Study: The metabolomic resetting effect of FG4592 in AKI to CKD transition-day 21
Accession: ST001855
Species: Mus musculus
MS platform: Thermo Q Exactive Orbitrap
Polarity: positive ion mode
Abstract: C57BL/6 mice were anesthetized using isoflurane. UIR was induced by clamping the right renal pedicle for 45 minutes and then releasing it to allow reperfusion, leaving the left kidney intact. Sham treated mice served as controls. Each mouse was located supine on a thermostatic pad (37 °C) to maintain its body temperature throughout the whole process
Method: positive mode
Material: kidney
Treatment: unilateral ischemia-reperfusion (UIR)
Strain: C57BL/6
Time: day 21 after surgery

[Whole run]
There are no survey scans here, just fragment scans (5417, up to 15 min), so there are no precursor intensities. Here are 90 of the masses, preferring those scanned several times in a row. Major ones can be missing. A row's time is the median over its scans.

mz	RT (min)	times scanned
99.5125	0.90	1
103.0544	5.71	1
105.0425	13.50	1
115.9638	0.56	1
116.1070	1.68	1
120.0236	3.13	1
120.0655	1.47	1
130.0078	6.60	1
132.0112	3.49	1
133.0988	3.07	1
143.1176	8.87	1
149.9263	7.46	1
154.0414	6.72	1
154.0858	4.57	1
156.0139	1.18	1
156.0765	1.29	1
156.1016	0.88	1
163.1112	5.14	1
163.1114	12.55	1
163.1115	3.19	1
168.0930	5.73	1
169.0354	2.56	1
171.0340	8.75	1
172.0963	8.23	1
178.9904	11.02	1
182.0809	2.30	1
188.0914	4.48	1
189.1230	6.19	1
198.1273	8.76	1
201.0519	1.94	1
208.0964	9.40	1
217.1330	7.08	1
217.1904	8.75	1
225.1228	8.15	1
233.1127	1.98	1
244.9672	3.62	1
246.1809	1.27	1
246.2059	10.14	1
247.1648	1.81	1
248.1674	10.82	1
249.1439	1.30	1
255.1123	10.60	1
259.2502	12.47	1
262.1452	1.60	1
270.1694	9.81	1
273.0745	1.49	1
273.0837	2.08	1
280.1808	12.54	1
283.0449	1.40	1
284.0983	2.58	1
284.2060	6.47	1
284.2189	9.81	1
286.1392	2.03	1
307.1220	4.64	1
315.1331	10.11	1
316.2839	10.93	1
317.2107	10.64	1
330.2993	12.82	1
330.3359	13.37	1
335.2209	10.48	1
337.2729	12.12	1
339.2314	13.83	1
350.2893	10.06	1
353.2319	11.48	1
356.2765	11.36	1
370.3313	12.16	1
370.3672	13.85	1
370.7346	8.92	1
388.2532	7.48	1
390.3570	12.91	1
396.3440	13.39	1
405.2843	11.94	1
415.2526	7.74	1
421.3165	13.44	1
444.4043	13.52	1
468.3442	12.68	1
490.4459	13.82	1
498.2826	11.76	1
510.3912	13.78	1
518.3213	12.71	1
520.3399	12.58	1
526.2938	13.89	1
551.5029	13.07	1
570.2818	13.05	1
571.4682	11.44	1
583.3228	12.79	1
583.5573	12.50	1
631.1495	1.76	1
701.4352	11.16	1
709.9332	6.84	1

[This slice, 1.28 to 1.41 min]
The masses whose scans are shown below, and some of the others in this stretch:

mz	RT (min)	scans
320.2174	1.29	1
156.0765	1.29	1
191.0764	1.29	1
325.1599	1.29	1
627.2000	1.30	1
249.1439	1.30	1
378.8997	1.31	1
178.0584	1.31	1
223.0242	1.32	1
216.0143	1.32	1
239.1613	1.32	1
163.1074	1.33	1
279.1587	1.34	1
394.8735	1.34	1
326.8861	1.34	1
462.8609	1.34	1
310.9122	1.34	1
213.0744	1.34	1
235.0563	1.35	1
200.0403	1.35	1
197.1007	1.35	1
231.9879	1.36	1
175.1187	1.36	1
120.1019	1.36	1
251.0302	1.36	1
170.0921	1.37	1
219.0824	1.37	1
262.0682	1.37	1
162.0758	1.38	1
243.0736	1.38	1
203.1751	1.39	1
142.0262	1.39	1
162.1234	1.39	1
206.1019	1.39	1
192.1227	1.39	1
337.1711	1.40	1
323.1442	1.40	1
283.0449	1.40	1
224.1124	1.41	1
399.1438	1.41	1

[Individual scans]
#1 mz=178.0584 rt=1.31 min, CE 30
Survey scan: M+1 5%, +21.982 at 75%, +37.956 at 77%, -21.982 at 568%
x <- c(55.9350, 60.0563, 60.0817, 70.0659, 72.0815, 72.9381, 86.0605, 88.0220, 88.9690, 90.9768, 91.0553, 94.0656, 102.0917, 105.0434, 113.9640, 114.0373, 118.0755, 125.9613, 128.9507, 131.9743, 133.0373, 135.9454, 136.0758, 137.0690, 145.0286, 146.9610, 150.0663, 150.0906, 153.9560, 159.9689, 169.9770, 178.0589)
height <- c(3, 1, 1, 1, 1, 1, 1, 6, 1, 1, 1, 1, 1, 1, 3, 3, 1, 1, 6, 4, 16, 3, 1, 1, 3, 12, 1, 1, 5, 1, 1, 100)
Tentatively histidine, NC(Cc1c[nH]cn1)C(=O)O or a related isomer (C6H9N3O2, [M+Na]+).

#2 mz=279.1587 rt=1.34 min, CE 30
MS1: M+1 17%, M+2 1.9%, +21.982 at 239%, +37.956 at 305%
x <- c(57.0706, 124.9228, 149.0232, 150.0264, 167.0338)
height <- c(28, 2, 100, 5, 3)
Tentatively Dibutyl phthalate, CCCCOC(=O)c1ccccc1C(=O)OCCCC or a related isomer (C16H22O4, [M+H]+). Likely class: Benzene and substituted derivatives.
Peak formulas, by exact mass:
- 149.0232 C8H5O3+
- 57.0706 C4H9+

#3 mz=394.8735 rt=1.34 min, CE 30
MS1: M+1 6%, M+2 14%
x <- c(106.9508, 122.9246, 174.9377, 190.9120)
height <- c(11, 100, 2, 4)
Reads as inorganic or metal-containing ion.

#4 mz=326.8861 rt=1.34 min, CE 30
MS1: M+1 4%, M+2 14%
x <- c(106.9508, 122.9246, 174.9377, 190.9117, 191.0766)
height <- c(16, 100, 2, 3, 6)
Reads as inorganic or metal-containing ion.

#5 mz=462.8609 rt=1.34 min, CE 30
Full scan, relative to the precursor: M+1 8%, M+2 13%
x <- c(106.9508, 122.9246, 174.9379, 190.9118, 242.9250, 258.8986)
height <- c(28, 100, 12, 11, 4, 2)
Reads as inorganic or metal-containing ion.

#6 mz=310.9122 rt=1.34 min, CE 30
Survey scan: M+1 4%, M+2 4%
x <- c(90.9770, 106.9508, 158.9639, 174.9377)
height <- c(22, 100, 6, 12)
Reads as inorganic or metal-containing ion.

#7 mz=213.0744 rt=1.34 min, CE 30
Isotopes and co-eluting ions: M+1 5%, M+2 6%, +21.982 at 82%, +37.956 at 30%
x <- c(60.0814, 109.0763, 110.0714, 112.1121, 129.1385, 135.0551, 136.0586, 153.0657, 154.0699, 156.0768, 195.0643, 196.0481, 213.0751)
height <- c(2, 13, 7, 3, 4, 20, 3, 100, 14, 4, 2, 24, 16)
Tentatively Arginine, NC(N)=NCCCC(N)C(=O)O (C6H14N4O2, [M+K]+). Likely class: Carboxylic acids and derivatives. This ion alone may not settle the call.
Peak formulas, by exact mass:
- 213.0751 precursor
- 196.0481 C6H11KN3O2+
- 110.0714 C5H8N3+
- 109.0763 C6H9N2+

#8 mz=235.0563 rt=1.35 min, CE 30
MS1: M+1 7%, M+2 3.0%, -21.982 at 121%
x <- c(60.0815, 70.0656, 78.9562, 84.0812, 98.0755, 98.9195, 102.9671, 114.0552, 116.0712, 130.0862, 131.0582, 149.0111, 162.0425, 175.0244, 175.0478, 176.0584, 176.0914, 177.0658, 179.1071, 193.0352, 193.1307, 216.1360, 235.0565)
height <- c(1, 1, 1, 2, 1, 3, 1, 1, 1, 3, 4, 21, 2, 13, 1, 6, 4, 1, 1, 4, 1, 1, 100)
Composition C6H13KN4NaO2+; not identified further. This ion alone may not settle the call.
Peak formulas, by exact mass:
- 235.0565 precursor
- 193.0352 C5H11KN2NaO2+
- 175.0244 C5H9KN2NaO+
- 162.0425 C6H9KN3+
- 149.0111 C5H6KN2O+
- 116.0712 C5H10NO2+
- 114.0552 C5H8NO2+
- 84.0812 C5H10N+
- 70.0656 C4H8N+

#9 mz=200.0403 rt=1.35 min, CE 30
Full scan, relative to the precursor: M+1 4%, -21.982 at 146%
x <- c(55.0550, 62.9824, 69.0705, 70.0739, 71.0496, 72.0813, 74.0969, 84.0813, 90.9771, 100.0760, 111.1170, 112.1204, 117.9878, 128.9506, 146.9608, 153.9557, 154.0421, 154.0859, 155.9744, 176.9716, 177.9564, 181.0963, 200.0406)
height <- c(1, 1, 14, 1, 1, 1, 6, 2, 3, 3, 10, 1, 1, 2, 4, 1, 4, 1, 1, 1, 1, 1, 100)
Appears at about the same time as scan 1, and together they fit one molecule, C6H9N3O2, as [M+Na]+ there and [M+2Na-H]+ here. From this scan alone: No confident match or formula.

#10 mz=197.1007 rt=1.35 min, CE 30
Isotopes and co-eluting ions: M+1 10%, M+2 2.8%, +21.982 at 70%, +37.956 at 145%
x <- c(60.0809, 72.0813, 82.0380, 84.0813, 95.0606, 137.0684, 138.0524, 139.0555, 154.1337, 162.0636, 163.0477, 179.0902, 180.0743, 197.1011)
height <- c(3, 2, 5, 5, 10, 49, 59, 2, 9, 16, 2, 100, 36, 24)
Elutes with scan 7, and together they fit one molecule, C6H14N4O2, as [M+K]+ there and [M+Na]+ here. [M+Na]+, C6H14N4O2, N=C(N)NCCCC(N)C(=O)O, Arginine [level 2] A positional isomer or stereoisomer could give the same spectrum. (Organic acids and derivatives / Carboxylic acids and derivatives).
Peak formulas, by exact mass:
- 197.1011 precursor
- 180.0743 C6H11N3NaO2+
- 179.0902 C6H12N4NaO+
- 138.0524 C5H9NNaO2+
- 137.0684 C5H10N2NaO+

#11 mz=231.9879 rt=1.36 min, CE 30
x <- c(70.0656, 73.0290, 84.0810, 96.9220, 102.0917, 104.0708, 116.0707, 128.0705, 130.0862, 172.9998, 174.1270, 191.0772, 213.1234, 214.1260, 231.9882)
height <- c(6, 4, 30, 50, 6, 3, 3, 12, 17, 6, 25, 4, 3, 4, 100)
Not annotated.

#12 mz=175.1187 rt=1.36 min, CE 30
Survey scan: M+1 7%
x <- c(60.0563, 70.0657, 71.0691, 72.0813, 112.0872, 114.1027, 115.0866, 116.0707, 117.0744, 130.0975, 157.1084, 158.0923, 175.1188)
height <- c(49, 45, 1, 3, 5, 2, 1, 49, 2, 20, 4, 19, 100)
Comes out with scan 10, and the two masses fit one molecule, C6H14N4O2, as [M+Na]+ there and [M+H]+ here. Neutral formula C6H14N4O2 ([M+H]+); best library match Arginine, SMILES N=C(N)NCCCC(N)C(=O)O. Regioisomers cannot be ruled out by MS2. Belongs to Carboxylic acids and derivatives.
Peak formulas, by exact mass:
- 175.1188 precursor
- 158.0923 C6H12N3O2+
- 157.1084 C6H13N4O+
- 130.0975 C5H12N3O+
- 116.0707 C5H10NO2+ (piece *CCCC(N)C(=O)O)
- 115.0866 C5H11N2O+
- 114.1027 C5H12N3+
- 112.0872 C5H10N3+
- 72.0813 C4H10N+
- 70.0657 C4H8N+

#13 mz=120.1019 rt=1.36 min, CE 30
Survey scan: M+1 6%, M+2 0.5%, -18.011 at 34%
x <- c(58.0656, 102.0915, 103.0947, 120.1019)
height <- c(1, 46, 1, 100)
Composition C5H14NO2+; not identified further. Likely class: Organonitrogen compounds.
Peak formulas, by exact mass:
- 120.1019 precursor
- 102.0915 C5H12NO+

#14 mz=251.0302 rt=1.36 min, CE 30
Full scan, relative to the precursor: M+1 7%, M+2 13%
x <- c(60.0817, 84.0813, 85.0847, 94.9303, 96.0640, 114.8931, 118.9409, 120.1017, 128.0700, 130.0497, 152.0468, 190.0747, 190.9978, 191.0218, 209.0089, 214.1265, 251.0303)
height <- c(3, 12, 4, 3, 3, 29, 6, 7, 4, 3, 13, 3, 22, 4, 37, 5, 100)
No annotation.

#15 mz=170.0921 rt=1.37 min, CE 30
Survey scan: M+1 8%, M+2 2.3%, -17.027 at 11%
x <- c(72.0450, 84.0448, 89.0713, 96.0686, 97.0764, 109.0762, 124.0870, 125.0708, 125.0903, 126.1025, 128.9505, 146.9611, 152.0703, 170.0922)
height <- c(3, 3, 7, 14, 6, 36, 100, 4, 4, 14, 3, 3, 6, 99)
1-Methyl-L-histidine, C7H11N3O2, [M+H]+, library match (level 2). SMILES Cn1cnc(CC(N)C(=O)O)c1 The spectrum does not separate it from 3-methylhistidine (Cn1cncc1CC(N)C(=O)O). Compound class: Carboxylic acids and derivatives.
Peak formulas, by exact mass:
- 170.0922 precursor
- 125.0708 C6H9N2O+
- 124.0870 C6H10N3+
- 109.0762 C6H9N2+
- 97.0764 C5H9N2+
- 89.0713 C3H9N2O+
- 72.0450 C3H6NO+

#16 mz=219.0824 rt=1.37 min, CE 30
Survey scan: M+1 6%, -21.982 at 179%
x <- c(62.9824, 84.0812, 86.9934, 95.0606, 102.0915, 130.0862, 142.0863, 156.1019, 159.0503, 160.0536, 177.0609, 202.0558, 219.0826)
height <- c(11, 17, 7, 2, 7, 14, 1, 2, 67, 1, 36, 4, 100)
Elutes with scan 10, and the two masses fit one molecule, C6H14N4O2, as [M+Na]+ there and [M+2Na-H]+ here. Going by this scan only: Unassigned.

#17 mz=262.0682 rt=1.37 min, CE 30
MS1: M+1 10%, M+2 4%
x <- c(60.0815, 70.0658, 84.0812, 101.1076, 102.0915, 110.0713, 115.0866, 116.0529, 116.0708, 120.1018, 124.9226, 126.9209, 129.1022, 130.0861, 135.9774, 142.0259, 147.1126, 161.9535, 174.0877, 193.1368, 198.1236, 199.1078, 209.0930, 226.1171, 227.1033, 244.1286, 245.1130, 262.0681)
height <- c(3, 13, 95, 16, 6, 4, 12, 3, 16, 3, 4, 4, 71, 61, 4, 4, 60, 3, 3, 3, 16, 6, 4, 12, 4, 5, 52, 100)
Composition C8H17KNO6+; not identified further. This ion alone may not settle the call.

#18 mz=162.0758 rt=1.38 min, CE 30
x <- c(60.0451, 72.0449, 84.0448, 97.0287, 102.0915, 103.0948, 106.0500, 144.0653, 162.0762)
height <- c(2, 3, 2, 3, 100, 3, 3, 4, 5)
Composition C6H12NO4+; not identified further.
Chance of each structure:
- Glucosamine, NC1C(O)OC(CO)C(O)C1O as [M+H-H2O]+, p=0.22
- 2-amino-6-(hydroxymethyl)oxane-3,4,5-triol, NC1OC(CO)C(O)C(O)C1O as [M+H-H2O]+, p=0.11
- 3-amino-3-deoxy-glucopyranose, NC1C(O)C(O)OC(CO)C1O as [M+H-H2O]+, p=0.07
- 3-amino-6,8-dioxabicyclo[3.2.1]octane-2,4-diol, NC1C(O)C2COC(O2)C1O as [M+H]+, p=0.05
- not listed, p=0.55

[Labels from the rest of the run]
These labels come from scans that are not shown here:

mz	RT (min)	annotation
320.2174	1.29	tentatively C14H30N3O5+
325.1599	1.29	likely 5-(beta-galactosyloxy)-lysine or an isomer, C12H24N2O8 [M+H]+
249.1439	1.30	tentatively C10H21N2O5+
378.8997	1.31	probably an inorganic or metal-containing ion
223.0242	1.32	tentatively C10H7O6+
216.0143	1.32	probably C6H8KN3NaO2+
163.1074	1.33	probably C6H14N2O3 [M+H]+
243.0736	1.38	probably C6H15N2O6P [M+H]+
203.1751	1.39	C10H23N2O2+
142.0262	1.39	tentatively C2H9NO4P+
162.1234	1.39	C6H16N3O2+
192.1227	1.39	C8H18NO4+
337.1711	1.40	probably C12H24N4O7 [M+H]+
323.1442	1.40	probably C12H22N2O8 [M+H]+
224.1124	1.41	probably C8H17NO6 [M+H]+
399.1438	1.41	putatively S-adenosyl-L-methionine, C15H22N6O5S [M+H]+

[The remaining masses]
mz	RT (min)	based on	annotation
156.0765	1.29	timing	probably [M+H]+ of the molecule that gives 178.0584 (tentatively histidine or an isomer)
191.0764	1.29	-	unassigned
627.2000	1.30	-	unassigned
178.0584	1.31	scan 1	tentatively histidine or an isomer, C6H9N3O2 [M+Na]+
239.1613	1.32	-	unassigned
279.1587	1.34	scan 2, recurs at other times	tentatively Dibutyl phthalate or an isomer, C16H22O4 [M+H]+, usually a lab contaminant (perhaps background, or a peak's tail)
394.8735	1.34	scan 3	probably an inorganic or metal-containing ion
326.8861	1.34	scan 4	probably an inorganic or metal-containing ion
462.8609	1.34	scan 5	probably an inorganic or metal-containing ion
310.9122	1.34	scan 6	probably an inorganic or metal-containing ion
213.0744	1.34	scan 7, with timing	probably [M+K]+ of the molecule that gives 175.1187 (putatively Arginine)
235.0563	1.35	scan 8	probably C6H13KN4NaO2+
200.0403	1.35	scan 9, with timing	probably [M+2Na-H]+ of the molecule that gives 178.0584 (tentatively histidine or an isomer)
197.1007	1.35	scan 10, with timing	probably [M+Na]+ of the molecule that gives 175.1187 (putatively Arginine)
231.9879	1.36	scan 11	unassigned
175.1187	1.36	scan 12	putatively Arginine, C6H14N4O2 [M+H]+
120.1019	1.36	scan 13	C5H14NO2+
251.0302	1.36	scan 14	unassigned
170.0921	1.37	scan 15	putatively 1-Methyl-L-histidine or an isomer, C7H11N3O2 [M+H]+
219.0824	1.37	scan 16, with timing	probably [M+2Na-H]+ of the molecule that gives 175.1187 (putatively Arginine)
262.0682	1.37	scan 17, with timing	probably [M+K]+ of the molecule that gives 224.1124 (C8H17NO6)
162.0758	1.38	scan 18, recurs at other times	C6H12NO4+ (perhaps background, or a peak's tail)
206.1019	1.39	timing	probably [M+H-H2O]+ of the molecule that gives 224.1124 (C8H17NO6)
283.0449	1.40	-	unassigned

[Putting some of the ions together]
- At 1.31 min, 3 masses probably come from one molecule, tentatively histidine or an isomer (C6H9N3O2): 178.0584 [M+Na]+, 156.0765 [M+H]+ and 200.0403 [M+2Na-H]+.
- At 1.36 min, 4 masses probably come from one molecule, putatively Arginine (C6H14N4O2): 175.1187 [M+H]+, 197.1007 [M+Na]+, 213.0744 [M+K]+ and 219.0824 [M+2Na-H]+.
- At 1.41 min, 3 masses probably come from one molecule, C8H17NO6: 224.1124 [M+H]+, 262.0682 [M+K]+ and 206.1019 [M+H-H2O]+.